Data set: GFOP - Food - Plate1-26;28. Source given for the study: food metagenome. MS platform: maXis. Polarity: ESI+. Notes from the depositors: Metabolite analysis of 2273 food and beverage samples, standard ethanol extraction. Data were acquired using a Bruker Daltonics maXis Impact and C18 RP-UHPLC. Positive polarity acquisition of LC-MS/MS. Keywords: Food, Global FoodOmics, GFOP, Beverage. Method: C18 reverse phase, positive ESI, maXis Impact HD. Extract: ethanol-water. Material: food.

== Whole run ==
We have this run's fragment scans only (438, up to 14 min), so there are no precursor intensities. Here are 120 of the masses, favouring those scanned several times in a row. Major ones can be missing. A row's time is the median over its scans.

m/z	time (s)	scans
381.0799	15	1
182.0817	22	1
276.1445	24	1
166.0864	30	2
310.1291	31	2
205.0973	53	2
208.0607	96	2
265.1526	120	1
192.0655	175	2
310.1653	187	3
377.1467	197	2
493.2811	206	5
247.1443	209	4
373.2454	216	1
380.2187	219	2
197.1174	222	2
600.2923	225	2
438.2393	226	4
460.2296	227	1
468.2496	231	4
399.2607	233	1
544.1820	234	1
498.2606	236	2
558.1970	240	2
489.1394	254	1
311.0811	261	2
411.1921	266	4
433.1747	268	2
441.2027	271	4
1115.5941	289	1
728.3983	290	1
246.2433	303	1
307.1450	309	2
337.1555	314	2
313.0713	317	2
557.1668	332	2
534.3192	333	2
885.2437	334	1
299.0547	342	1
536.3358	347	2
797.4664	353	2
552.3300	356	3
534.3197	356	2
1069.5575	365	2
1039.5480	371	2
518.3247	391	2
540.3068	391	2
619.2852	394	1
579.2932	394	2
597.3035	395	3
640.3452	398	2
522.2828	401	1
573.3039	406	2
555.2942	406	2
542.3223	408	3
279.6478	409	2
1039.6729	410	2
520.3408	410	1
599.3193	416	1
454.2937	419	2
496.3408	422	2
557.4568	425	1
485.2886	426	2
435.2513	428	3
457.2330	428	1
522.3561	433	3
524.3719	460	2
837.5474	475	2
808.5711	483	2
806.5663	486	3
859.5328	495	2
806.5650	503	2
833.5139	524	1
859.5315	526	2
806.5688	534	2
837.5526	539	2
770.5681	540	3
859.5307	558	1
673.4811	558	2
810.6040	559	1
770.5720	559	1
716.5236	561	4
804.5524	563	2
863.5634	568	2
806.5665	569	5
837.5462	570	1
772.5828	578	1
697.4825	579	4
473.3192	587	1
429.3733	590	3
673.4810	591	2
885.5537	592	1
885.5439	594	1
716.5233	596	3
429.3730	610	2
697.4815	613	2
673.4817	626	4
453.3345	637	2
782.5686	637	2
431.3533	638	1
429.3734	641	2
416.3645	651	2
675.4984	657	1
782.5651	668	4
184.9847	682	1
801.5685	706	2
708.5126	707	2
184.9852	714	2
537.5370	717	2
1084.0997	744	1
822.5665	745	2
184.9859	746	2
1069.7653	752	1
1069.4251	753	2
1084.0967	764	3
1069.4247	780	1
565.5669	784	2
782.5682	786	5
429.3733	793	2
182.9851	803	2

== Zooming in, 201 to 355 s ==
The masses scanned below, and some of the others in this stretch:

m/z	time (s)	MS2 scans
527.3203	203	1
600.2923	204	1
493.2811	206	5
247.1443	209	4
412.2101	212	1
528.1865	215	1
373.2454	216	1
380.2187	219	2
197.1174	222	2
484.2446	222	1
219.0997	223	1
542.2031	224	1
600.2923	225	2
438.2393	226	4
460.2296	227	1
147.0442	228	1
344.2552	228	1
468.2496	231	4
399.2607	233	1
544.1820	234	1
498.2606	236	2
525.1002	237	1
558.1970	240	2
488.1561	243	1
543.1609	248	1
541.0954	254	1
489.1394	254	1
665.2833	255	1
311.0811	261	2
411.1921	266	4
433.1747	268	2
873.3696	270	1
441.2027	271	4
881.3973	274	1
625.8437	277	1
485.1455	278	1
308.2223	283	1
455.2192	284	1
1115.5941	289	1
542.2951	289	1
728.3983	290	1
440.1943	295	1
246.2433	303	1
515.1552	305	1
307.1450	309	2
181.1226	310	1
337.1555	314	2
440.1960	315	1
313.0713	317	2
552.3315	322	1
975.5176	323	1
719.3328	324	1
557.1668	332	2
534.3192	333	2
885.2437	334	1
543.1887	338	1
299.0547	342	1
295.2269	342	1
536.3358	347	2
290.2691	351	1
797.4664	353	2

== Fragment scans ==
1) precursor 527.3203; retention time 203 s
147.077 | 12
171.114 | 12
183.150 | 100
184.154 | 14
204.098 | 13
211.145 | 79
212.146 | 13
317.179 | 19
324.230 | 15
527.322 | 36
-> [M+H]+ of C24H42N6O7; a weak lead is CC(C)CC(NC(=O)CNC(=O)C(CC(C)C)NC(=O)C1CCCN1)C(=O)NCC(=O)NC(C)C(=O)O or something close to it. Estimated probability 0.52. Likely class: Polypeptides.
Annotated peaks: m/z 147.077 C5H11N2O3+ | m/z 171.114 C8H15N2O2+ | m/z 183.150 C10H19N2O+ | m/z 204.098 C7H14N3O4+ | m/z 211.145 C11H19N2O2+ | m/z 317.179 C8H25N6O7+ | m/z 324.230 C17H30N3O3+ | m/z 527.322 C24H43N6O7+ (precursor)

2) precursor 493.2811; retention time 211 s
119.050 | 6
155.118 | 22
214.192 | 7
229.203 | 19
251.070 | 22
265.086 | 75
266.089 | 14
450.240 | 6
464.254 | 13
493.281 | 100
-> [M+H]+ of C28H36N4O4; a weak lead is O=C1C2c3cc(ccc3OC2c2ccc(O)cc2)C2CC(O)=NCCCN1CCCCNCCCN2 or something close to it. Estimated probability 0.51.
Structure candidates for C28H36N4O4 [M+H]+, most likely first: O=C1C2c3cc(ccc3OC2c2ccc(O)cc2)C2CC(O)=NCCCN1CCCCNCCCN2 (0.35) | O=C1CC2NCCCNCCCCN(CCCN1)C(=O)C=Cc1ccc(O)c(c1)Oc1ccc2cc1 (0.12) | O=C1CC2NCCCNCCCCN(CCCN1)C(=O)C1c3c(cccc32)OC1c1ccc(O)cc1 (0.11) | O=C1CC2NCCCCNCCCN(CCCN1)C(=O)C1c3cc2ccc3OC1c1ccc(O)cc1 (0.06) | none of these (0.36)
Annotated peaks: m/z 119.050 C8H7O+ | m/z 155.118 C8H15N2O+ | m/z 214.192 C11H24N3O+ | m/z 229.203 C11H25N4O+ | m/z 251.070 C16H11O3+ | m/z 265.086 C17H13O3+ | m/z 450.240 C26H32N3O4+ | m/z 464.254 C27H34N3O4+ | m/z 493.281 C28H37N4O4+ (precursor)

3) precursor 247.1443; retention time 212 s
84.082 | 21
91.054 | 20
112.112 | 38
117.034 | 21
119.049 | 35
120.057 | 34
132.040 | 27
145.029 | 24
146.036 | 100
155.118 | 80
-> Formula candidates: C14H19N2O2+ 0.62. If C14H19N2O2+: fragments: 155.118 C8H15N2O+, 145.029 C9H5O2+, 119.049 C8H7O+, 117.034 C8H5O+, 112.112 C7H14N+, 91.054 C7H7+. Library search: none.

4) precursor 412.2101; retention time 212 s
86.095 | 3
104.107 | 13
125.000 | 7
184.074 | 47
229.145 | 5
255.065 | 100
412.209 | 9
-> Composition C17H35NO8P+; not identified further.

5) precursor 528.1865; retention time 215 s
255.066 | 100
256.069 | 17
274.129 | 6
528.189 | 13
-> Formula candidates: C19H34N3O12S+ 0.09. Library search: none.

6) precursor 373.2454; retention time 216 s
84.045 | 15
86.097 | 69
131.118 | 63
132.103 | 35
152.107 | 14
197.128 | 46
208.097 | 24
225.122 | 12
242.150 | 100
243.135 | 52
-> [M+H]+ of C17H32N4O5; a weak lead is Gln-Leu-Ile, CCC(C)C(NC(=O)C(CC(C)C)NC(=O)C(N)CCC(N)=O)C(=O)O or something close to it. Estimated probability 0.51.
Annotated peaks: m/z 84.045 C4H6NO+ | m/z 86.097 C5H12N+ | m/z 131.118 C6H15N2O+ | m/z 132.103 C6H14NO2+ | m/z 152.107 C9H14NO+ | m/z 197.128 C10H17N2O2+ | m/z 242.150 C11H20N3O3+ | m/z 243.135 C11H19N2O4+

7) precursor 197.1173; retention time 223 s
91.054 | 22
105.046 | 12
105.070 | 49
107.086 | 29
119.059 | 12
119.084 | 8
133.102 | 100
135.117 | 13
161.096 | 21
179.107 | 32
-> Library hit: Loliolide; C11H16O3; [M+H]+; CC1(C)CC(O)CC2(C)OC(=O)C=C12.
Annotated peaks: m/z 91.054 C7H7+ | m/z 105.070 C8H9+ | m/z 107.086 C8H11+ | m/z 133.102 C10H13+ | m/z 135.117 C10H15+ | m/z 161.096 C11H13O+ | m/z 179.107 C11H15O2+

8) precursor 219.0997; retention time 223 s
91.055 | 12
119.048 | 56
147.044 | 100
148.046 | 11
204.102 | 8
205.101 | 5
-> Comes out with scan 7, and together they fit one molecule, C11H16O3, as [M+H]+ there and [M+Na]+ here. The ion is then C11H16NaO3+.

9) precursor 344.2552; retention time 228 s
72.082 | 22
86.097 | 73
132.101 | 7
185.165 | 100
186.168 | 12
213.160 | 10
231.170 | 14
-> Ion C17H34N3O4+, likely [M+H]+ of C17H33N3O4; structure open. Estimated probability 0.99. Likely class: Polypeptides.
Structure candidates for C17H33N3O4 [M+H]+, most likely first: Val-Ile-Ile, CCC(C)C(NC(=O)C(NC(=O)C(N)C(C)C)C(C)CC)C(=O)O (0.06) | Val-Ile-Leu, CCC(C)C(NC(=O)C(N)C(C)C)C(=O)NC(CC(C)C)C(=O)O (0.04) | Val-Leu-Ile, CCC(C)C(NC(=O)C(CC(C)C)NC(=O)C(N)C(C)C)C(=O)O (0.03) | none of these (0.87)
Annotated peaks: m/z 72.082 C4H10N+ | m/z 86.097 C5H12N+ | m/z 132.101 C6H14NO2+ | m/z 185.165 C10H21N2O+ | m/z 213.160 C11H21N2O2+ | m/z 231.170 C11H23N2O3+

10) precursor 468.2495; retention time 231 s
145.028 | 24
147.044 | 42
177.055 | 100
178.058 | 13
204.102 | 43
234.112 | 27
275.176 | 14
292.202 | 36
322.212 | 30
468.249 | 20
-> [M+H]+ of C26H33N3O5; a weak lead is COc1cc(C=CC(=O)NCCCCN(CCCN)C(=O)C=Cc2ccc(O)cc2)ccc1O or something close to it. Estimated probability 0.53. Likely class: Cinnamic acids and derivatives.
Structure candidates for C26H33N3O5 [M+H]+, most likely first: COc1cc(C=CC(=O)NCCCCN(CCCN)C(=O)C=Cc2ccc(O)cc2)ccc1O (0.12) | COc1cc(C=CC(=O)NCCCCNCCCNC(=O)C=Cc2ccc(O)cc2)ccc1O (0.11) | COc1cc(C=CC(=O)N(CCCCN)CCCNC(=O)C=Cc2ccc(O)cc2)ccc1O (0.10) | COc1cc(C=CC(=O)NCCCNCCCCNC(=O)C=Cc2ccc(O)cc2)ccc1O (0.05) | none of these (0.62)
Annotated peaks: m/z 145.028 C9H5O2+ | m/z 147.044 C9H7O2+ | m/z 177.055 C10H9O3+ | m/z 204.102 C12H14NO2+ | m/z 234.112 C13H16NO3+ | m/z 275.176 C16H23N2O2+ | m/z 292.202 C16H26N3O2+ | m/z 322.212 C17H28N3O3+ | m/z 468.249 C26H34N3O5+ (precursor)

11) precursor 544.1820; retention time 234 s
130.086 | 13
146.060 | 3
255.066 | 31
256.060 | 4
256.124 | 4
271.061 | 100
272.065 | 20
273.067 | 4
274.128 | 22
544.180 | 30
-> Ion formula probably C27H30NO11+. Estimated probability 0.75.
Annotated peaks: m/z 130.086 C6H12NO2+ | m/z 255.066 C15H11O4+ | m/z 271.061 C15H11O5+ | m/z 274.128 C12H20NO6+ | m/z 544.180 C27H30NO11+ (precursor)

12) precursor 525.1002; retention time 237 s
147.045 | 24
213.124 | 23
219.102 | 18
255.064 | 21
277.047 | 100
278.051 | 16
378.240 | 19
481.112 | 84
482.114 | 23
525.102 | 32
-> Likely Malonyldaidzin, O=C(O)CC(=O)OCC1OC(Oc2ccc3c(=O)c(-c4ccc(O)cc4)coc3c2)C(O)C(O)C1O or a close isomer (C24H22O12, [M+Na]+). Estimated probability 0.79.
Structure candidates for C24H22O12 [M+Na]+, most likely first: Malonyldaidzin, O=C(O)CC(=O)OCC1OC(Oc2ccc3c(=O)c(-c4ccc(O)cc4)coc3c2)C(O)C(O)C1O (0.41) | O=C(O)CC(=O)OCC1OC(Oc2cc(O)c3c(=O)c(-c4ccccc4)coc3c2)C(O)C(O)C1O (0.07) | none of these (0.52)
Annotated peaks: m/z 219.102 C13H15O3+ | m/z 255.064 C13H12NaO4+ | m/z 277.047 C15H10NaO4+ | m/z 481.112 C23H22NaO10+ | m/z 525.102 C24H22NaO12+ (precursor)

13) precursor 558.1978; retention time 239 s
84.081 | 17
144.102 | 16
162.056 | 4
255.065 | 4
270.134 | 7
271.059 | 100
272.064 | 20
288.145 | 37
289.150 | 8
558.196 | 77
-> Composition C28H32NO11+; not identified further.

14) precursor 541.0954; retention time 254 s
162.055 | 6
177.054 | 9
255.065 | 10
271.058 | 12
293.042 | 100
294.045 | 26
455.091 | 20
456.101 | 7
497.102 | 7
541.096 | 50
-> Likely Malonylgenistin, O=C(O)CC(=O)OCC1OC(Oc2cc(O)c3c(=O)c(-c4ccc(O)cc4)coc3c2)C(O)C(O)C1O or a close isomer (C24H22O13, [M+Na]+). Estimated probability 0.74.
Structure candidates for C24H22O13 [M+Na]+, most likely first: Malonylgenistin, O=C(O)CC(=O)OCC1OC(Oc2cc(O)c3c(=O)c(-c4ccc(O)cc4)coc3c2)C(O)C(O)C1O (0.23) | O=C(O)CC(=O)OCC1OC(Oc2cc(O)c3c(=O)cc(-c4ccc(O)cc4)oc3c2)C(O)C(O)C1O (0.16) | none of these (0.61)
Annotated peaks: m/z 177.054 C10H9O3+ | m/z 255.065 C15H11O4+ | m/z 271.058 C13H12NaO5+ | m/z 293.042 C15H10NaO5+ | m/z 541.096 C24H22NaO13+ (precursor)

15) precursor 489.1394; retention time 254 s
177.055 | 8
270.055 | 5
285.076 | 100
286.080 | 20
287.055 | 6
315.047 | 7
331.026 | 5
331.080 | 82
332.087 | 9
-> Ion formula probably C24H25O11+. Another ion of the same compound would help confirm this.

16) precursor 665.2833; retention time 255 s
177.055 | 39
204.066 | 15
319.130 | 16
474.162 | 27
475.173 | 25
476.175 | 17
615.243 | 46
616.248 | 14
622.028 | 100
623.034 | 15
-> Ion formula probably C34H41N4O10+.

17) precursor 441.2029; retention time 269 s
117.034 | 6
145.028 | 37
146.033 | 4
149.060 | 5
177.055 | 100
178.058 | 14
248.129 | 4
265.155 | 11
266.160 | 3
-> Diferuloyl putrescine, C24H28N2O6, [M+H]+, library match (level 2). SMILES c1cc(O)c(OC)cc1C=CC(=O)NCCCCNC(=O)C=Cc1ccc(O)c(OC)c1.
Annotated peaks: m/z 117.034 C8H5O+ | m/z 145.028 C9H5O2+ | m/z 149.060 C9H9O2+ (*C=Cc1ccc(O)c(OC)c1) | m/z 177.055 C10H9O3+ feruloyl acylium | m/z 248.129 C14H18NO3+ (*CCCCNC(=O)C=Cc1ccc(O)c(OC)c1) | m/z 265.155 C14H21N2O3+ (*NCCCCNC(=O)C=Cc1ccc(O)c(OC)c1)

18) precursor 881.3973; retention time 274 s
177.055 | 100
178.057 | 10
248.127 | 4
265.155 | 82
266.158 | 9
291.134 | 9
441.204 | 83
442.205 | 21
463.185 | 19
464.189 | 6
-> Comes out with scan 17, and the two masses fit one molecule, C24H28N2O6, as [M+H]+ there and [2M+H]+ here. That would make the ion C48H57N4O12+.
Annotated peaks: m/z 177.055 C10H9O3+ | m/z 265.155 C14H21N2O3+ | m/z 291.134 C15H19N2O4+ | m/z 441.204 C24H29N2O6+

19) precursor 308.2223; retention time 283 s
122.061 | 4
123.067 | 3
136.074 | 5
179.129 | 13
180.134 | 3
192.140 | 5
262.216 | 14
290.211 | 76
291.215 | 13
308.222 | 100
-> Ion C18H30NO3+, likely [M+H]+ of C18H29NO3; structure open. A better scan would help confirm this. Estimated probability 0.92.
Structure candidates for C18H29NO3 [M+H]+, most likely first: CCCCCc1nc(CCCCCCCC(=O)O)ccc1O (in silico) (0.06) | 1-hydroxy-12-(5-hydroxy-6-methylpyridin-2-yl)dodecan-6-one, Cc1nc(CCCCCCC(=O)CCCCCO)ccc1O (0.04) | none of these (0.90)
Annotated peaks: m/z 122.061 C7H8NO+ | m/z 192.140 C12H18NO+ | m/z 262.216 C17H28NO+ | m/z 290.211 C18H28NO2+ | m/z 308.222 C18H30NO3+ (precursor)

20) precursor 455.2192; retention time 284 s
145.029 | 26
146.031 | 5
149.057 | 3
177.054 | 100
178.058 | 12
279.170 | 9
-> Ion C25H31N2O6+, likely [M+H]+ of C25H30N2O6; structure open. Estimated probability 0.99.
Structure candidates for C25H30N2O6 [M+H]+, most likely first: COc1cc(C=CC(=O)NCCCCCNC(=O)C=Cc2ccc(O)c(OC)c2)ccc1O (in silico) (0.21) | none of these (0.79)
Annotated peaks: m/z 145.029 C9H5O2+ | m/z 177.054 C10H9O3+ | m/z 279.170 C15H23N2O3+

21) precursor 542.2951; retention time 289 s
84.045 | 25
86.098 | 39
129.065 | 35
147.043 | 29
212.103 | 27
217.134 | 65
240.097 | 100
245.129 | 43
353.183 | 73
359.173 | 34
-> Small ions: 84.045 C4H6NO+. Possible markers: 84.045 (glutamate or glutamine fragment). No confident formula. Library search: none.

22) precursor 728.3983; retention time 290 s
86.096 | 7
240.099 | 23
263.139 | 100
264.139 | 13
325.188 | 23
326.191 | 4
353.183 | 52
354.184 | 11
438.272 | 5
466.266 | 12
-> Ion C36H54N7O9+, likely [M+H]+ of C36H53N7O9; structure open. Estimated probability 0.96. Likely class: Polypeptides.
Structure candidates for C36H53N7O9 [M+H]+, most likely first: CCC(C)C(NC(=O)C(CCC(N)=O)NC(=O)C1CCC(=O)N1)C(=O)NC(C(=O)N1CCCC1C(=O)NC(Cc1ccccc1)C(=O)O)C(C)CC (in silico) (0.10) | none of these (0.90)
Annotated peaks: m/z 86.096 C5H12N+ | m/z 264.139 C18H18NO+ | m/z 466.266 C22H36N5O6+

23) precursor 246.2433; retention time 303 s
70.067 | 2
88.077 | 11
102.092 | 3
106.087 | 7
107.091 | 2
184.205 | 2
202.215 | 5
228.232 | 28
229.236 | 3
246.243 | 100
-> Composition C14H32NO2+; not identified further. Estimated probability 1.00.
Annotated peaks: m/z 184.205 C12H26N+ | m/z 228.232 C14H30NO+ | m/z 246.243 C14H32NO2+ (precursor)

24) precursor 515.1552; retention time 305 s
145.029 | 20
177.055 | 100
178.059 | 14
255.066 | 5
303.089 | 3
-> Ion C26H27O11+, likely [M+H]+ of C26H26O11; structure open. Estimated probability 0.71. Likely class: Cinnamic acids and derivatives.
Structure candidates for C26H28O12 [M+H-H2O]+, most likely first: COc1cc(C=CC(=O)OC2C(O)C(O)C(O)C(OC(=O)C=Cc3ccc(O)c(OC)c3)C2O)ccc1O (0.09) | COc1cc(C=CC(=O)OC2C(O)C(O)C(OC(=O)C=Cc3ccc(O)c(OC)c3)C(O)C2O)ccc1O (0.06) | none of these (0.85)
Annotated peaks: m/z 145.029 C9H5O2+ | m/z 177.055 C10H9O3+ | m/z 255.066 C15H11O4+

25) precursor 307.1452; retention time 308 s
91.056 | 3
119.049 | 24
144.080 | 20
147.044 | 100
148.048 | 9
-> [M+H]+ of C19H18N2O2; best candidate, uncertain: O=C(C=Cc1ccc(O)cc1)NCCc1c[nH]c2ccccc12. Estimated probability 0.57.
Structure candidates for C19H18N2O2 [M+H]+, most likely first: O=C(C=Cc1ccc(O)cc1)NCCc1c[nH]c2ccccc12 (0.57) | O=C(C=Cc1ccc(O)cc1)NCCc1cc2ccccc2[nH]1 (0.03) | none of these (0.40)
Annotated peaks: m/z 119.049 C8H7O+ | m/z 144.080 C10H10N+ | m/z 147.044 C9H7O2+

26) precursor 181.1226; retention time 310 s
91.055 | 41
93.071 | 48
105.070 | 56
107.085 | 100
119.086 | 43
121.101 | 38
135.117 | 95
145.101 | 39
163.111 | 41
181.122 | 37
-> [M+H]+ of C11H16O2, probably Dihydroactinidiolide, CC1(C)CCCC2(C)OC(=O)C=C12. Estimated probability 0.80. Likely class: Benzofurans.
Structure candidates for C11H16O2 [M+H]+, most likely first: Dihydroactinidiolide, CC1(C)CCCC2(C)OC(=O)C=C12 (0.80) | none of these (0.20)
Annotated peaks: m/z 91.055 C7H7+ | m/z 93.071 C7H9+ | m/z 105.070 C8H9+ | m/z 107.085 C8H11+ | m/z 119.086 C9H11+ | m/z 121.101 C9H13+ | m/z 135.117 C10H15+ | m/z 145.101 C11H13+ | m/z 181.122 C11H17O2+ (precursor)

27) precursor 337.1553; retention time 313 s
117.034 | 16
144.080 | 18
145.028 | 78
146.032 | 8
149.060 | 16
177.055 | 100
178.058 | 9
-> [M+H]+ of C20H20N2O3, probably COc1cc(C=CC(=O)NCCc2c[nH]c3ccccc23)ccc1O. Estimated probability 0.75.
Structure candidates for C20H20N2O3 [M+H]+, most likely first: COc1cc(C=CC(=O)NCCc2c[nH]c3ccccc23)ccc1O (0.75) | none of these (0.25)
Annotated peaks: m/z 117.034 C8H5O+ | m/z 144.080 C10H10N+ (*CCc1c[nH]c2ccccc12) | m/z 145.028 C9H5O2+ | m/z 149.060 C9H9O2+ (*C=Cc1ccc(O)c(OC)c1) | m/z 177.055 C10H9O3+ feruloyl acylium

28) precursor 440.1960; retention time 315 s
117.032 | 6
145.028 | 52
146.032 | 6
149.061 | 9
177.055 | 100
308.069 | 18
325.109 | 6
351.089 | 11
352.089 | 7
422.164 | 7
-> No confident formula. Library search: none.

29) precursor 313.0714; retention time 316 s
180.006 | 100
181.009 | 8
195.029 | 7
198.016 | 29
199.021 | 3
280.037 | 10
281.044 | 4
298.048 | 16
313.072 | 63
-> Ion C17H13O6+, likely [M+H]+ of C17H12O6; structure open. Estimated probability 1.00.
Structure candidates for C17H12O6 [M+H]+, most likely first: Betavulgarin, COc1c2c(cc3occ(-c4ccccc4O)c(=O)c13)OCO2 (0.49) | none of these (0.51)
Annotated peaks: m/z 195.029 C9H7O5+ | m/z 198.016 C8H6O6+• | m/z 298.048 C16H10O6+• | m/z 313.072 C17H13O6+ (precursor)

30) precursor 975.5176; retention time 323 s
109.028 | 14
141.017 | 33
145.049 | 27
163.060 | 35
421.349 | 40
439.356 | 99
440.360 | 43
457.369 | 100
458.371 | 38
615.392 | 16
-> Ion C48H79O20+, likely [M+H]+ of C48H78O20; structure open. A better scan would help confirm this. Estimated probability 0.80.
Annotated peaks: m/z 145.049 C6H9O4+ | m/z 163.060 C6H11O5+ | m/z 421.349 C30H45O+ | m/z 439.356 C30H47O2+ | m/z 457.369 C30H49O3+ | m/z 615.392 C36H55O8+

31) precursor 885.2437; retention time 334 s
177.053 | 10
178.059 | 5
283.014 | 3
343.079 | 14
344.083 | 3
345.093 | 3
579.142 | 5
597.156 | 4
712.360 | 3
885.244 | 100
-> Likely COc1cc(C=CC(=O)OCC2OC(COC(C)=O)(OC3OC(COC(C)=O)C(OC(C)=O)C(O)C3OC(C)=O)C(OC(=O)C=Cc3ccc(O)c(OC)c3)C2O)ccc1O or a close isomer (C40H46O21, [M+Na]+). Estimated probability 0.89.
Structure candidates for C40H46O21 [M+Na]+, most likely first: COc1cc(C=CC(=O)OCC2OC(COC(C)=O)(OC3OC(COC(C)=O)C(OC(C)=O)C(O)C3OC(C)=O)C(OC(=O)C=Cc3ccc(O)c(OC)c3)C2O)ccc1O (0.32) | COc1cc(C=CC(=O)OCC2OC(COC(C)=O)(OC3OC(COC(C)=O)C(O)C(OC(C)=O)C3OC(C)=O)C(OC(=O)C=Cc3ccc(O)c(OC)c3)C2O)ccc1O (0.13) | COc1cc(C=CC(=O)OCC2OC(COC(C)=O)(OC3OC(COC(C)=O)C(OC(C)=O)C(OC(C)=O)C3O)C(OC(=O)C=Cc3ccc(O)c(OC)c3)C2O)ccc1O (0.09) | COc1cc(C=CC(=O)OCC2OC(CO)(OC3OC(COC(C)=O)C(OC(C)=O)C(OC(C)=O)C3OC(C)=O)C(OC(=O)C=Cc3ccc(O)c(OC)c3)C2O)ccc1O (0.03) | none of these (0.43)
Annotated peaks: m/z 177.053 C8H10NaO3+ | m/z 343.079 C16H16NaO7+ | m/z 345.093 C25H13O2+ | m/z 579.142 C19H31O20+ | m/z 885.244 C40H46NaO21+ (precursor)

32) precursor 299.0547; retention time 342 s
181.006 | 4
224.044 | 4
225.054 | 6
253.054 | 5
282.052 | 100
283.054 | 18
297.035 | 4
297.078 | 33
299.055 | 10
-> Ion C16H11O6+, likely [M+H]+ of C16H10O6; structure open. A better scan would help confirm this. Estimated probability 0.72.
Structure candidates for C16H10O6 [M+H]+, most likely first: Irisone B, O=c1c(-c2ccccc2O)coc2cc3c(c(O)c12)OCO3 (0.26) | none of these (0.74)
Annotated peaks: m/z 225.054 C14H9O3+ | m/z 282.052 C16H10O5+• | m/z 299.055 C16H11O6+ (precursor)

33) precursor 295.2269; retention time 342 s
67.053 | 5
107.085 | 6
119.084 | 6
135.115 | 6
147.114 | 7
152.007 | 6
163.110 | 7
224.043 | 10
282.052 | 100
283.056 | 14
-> Composition C18H31O3+; not identified further. A better scan would help confirm this. Much of the strong signal is not assigned to this ion.

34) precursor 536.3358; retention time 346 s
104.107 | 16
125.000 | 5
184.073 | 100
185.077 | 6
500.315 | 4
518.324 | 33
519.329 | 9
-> Ion C26H51NO8P+, likely [M+H]+ of C26H50NO8P; structure open. Estimated probability 0.81. Likely class: Glycerophospholipids.
Annotated peaks: m/z 104.107 C5H14NO+ | m/z 125.000 C2H6O4P+ | m/z 184.073 C5H15NO4P+ | m/z 518.324 C26H49NO7P+

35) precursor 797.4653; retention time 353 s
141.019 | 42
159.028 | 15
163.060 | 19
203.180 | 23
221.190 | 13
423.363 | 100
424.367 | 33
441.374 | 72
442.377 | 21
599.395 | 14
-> [M+H]+ of C42H68O14; a weak lead is Soyasaponin III, CC1(C)CC(O)C2(C)CCC3(C)C(=CCC4C5(C)CCC(OC6OC(C(=O)O)C(O)C(O)C6OC6OC(CO)C(O)C(O)C6O)C(C)(CO)C5CCC43C)C2C1 or something close to it. Estimated probability 0.69. Likely class: Prenol lipids.
Annotated peaks: m/z 141.019 C6H5O4+ | m/z 159.028 C6H7O5+ | m/z 163.060 C6H11O5+ | m/z 203.180 C15H23+ | m/z 221.190 C15H25O+ | m/z 423.363 C30H47O+ | m/z 441.374 C30H49O2+ | m/z 599.395 C36H55O7+

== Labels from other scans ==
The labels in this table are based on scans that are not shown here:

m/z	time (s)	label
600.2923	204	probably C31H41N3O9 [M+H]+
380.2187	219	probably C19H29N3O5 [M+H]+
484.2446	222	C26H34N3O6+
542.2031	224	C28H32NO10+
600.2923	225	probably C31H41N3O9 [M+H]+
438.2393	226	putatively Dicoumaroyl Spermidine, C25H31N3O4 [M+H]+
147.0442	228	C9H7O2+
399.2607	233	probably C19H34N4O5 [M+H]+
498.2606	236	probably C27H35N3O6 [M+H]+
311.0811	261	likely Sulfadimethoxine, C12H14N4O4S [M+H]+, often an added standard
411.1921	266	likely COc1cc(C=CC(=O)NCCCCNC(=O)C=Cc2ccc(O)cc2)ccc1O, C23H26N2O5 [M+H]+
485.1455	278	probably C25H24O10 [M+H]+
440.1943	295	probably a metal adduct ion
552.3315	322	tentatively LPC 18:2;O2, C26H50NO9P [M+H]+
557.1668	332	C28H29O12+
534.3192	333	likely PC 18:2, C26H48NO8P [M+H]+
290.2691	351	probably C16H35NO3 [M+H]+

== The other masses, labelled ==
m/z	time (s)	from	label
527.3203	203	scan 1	tentatively CC(C)CC(NC(=O)CNC(=O)C(CC(C)C)NC(=O)C1CCCN1)C(=O)NCC(=O)NC(C)C(=O)O or an isomer, C24H42N6O7 [M+H]+
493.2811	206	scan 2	tentatively O=C1C2c3cc(ccc3OC2c2ccc(O)cc2)C2CC(O)=NCCCN1CCCCNCCCN2 or an isomer, C28H36N4O4 [M+H]+
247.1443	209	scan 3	unlabelled
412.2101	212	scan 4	probably C17H35NO8P+
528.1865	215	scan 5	unlabelled
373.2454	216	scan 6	tentatively Gln-Leu-Ile or an isomer, C17H32N4O5 [M+H]+
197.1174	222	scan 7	putatively Loliolide, C11H16O3 [M+H]+
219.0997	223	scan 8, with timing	probably [M+Na]+ of the molecule that gives 197.1174 (putatively Loliolide)
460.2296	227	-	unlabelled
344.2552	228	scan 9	probably C17H33N3O4 [M+H]+
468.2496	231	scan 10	tentatively COc1cc(C=CC(=O)NCCCCN(CCCN)C(=O)C=Cc2ccc(O)cc2)ccc1O or an isomer, C26H33N3O5 [M+H]+
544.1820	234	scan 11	tentatively C27H30NO11+
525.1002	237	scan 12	likely Malonyldaidzin or an isomer, C24H22O12 [M+Na]+
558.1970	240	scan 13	probably C28H32NO11+
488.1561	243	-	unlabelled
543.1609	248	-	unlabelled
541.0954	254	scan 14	likely Malonylgenistin or an isomer, C24H22O13 [M+Na]+
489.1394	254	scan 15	tentatively C24H25O11+
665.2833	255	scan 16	tentatively C34H41N4O10+
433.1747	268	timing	probably [M+Na]+ of the molecule that gives 411.1921 (C23H26N2O5)
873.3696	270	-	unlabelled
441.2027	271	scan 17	putatively Diferuloyl putrescine, C24H28N2O6 [M+H]+
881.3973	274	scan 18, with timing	probably [2M+H]+ of the molecule that gives 441.2027 (putatively Diferuloyl putrescine)
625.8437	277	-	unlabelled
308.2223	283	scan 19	probably C18H29NO3 [M+H]+
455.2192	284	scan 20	probably C25H30N2O6 [M+H]+
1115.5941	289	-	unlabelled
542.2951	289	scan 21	unlabelled
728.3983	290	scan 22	probably C36H53N7O9 [M+H]+
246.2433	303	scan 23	C14H32NO2+
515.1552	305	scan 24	probably C26H26O11 [M+H]+
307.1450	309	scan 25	tentatively O=C(C=Cc1ccc(O)cc1)NCCc1c[nH]c2ccccc12, C19H18N2O2 [M+H]+
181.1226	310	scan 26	likely Dihydroactinidiolide, C11H16O2 [M+H]+
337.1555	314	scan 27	likely COc1cc(C=CC(=O)NCCc2c[nH]c3ccccc23)ccc1O, C20H20N2O3 [M+H]+
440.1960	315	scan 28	unlabelled
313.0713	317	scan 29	probably C17H12O6 [M+H]+
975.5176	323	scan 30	probably C48H78O20 [M+H]+
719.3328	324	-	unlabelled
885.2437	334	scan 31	likely COc1cc(C=CC(=O)OCC2OC(COC(C)=O)(OC3OC(COC(C)=O)C(OC(C)=O)C(O)C3OC(C)=O)C(OC(=O)C=Cc3ccc(O)c(OC)c3)C2O)ccc1O or an isomer, C40H46O21 [M+Na]+
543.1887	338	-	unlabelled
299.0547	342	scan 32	probably C16H10O6 [M+H]+
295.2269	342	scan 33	probably C18H31O3+ (the spectrum may be mixed)
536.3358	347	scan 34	probably C26H50NO8P [M+H]+
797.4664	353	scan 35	tentatively Soyasaponin III or an isomer, C42H68O14 [M+H]+

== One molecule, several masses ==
- At 222 s, 2 masses probably come from one molecule, putatively Loliolide (C11H16O3): 197.1174 [M+H]+ and 219.0997 [M+Na]+.
- At 266 s, 2 masses probably come from one molecule, likely COc1cc(C=CC(=O)NCCCCNC(=O)C=Cc2ccc(O)cc2)ccc1O (C23H26N2O5): 411.1921 [M+H]+ and 433.1747 [M+Na]+.
- At 271 s, 2 masses probably come from one molecule, putatively Diferuloyl putrescine (C24H28N2O6): 441.2027 [M+H]+ and 881.3973 [2M+H]+.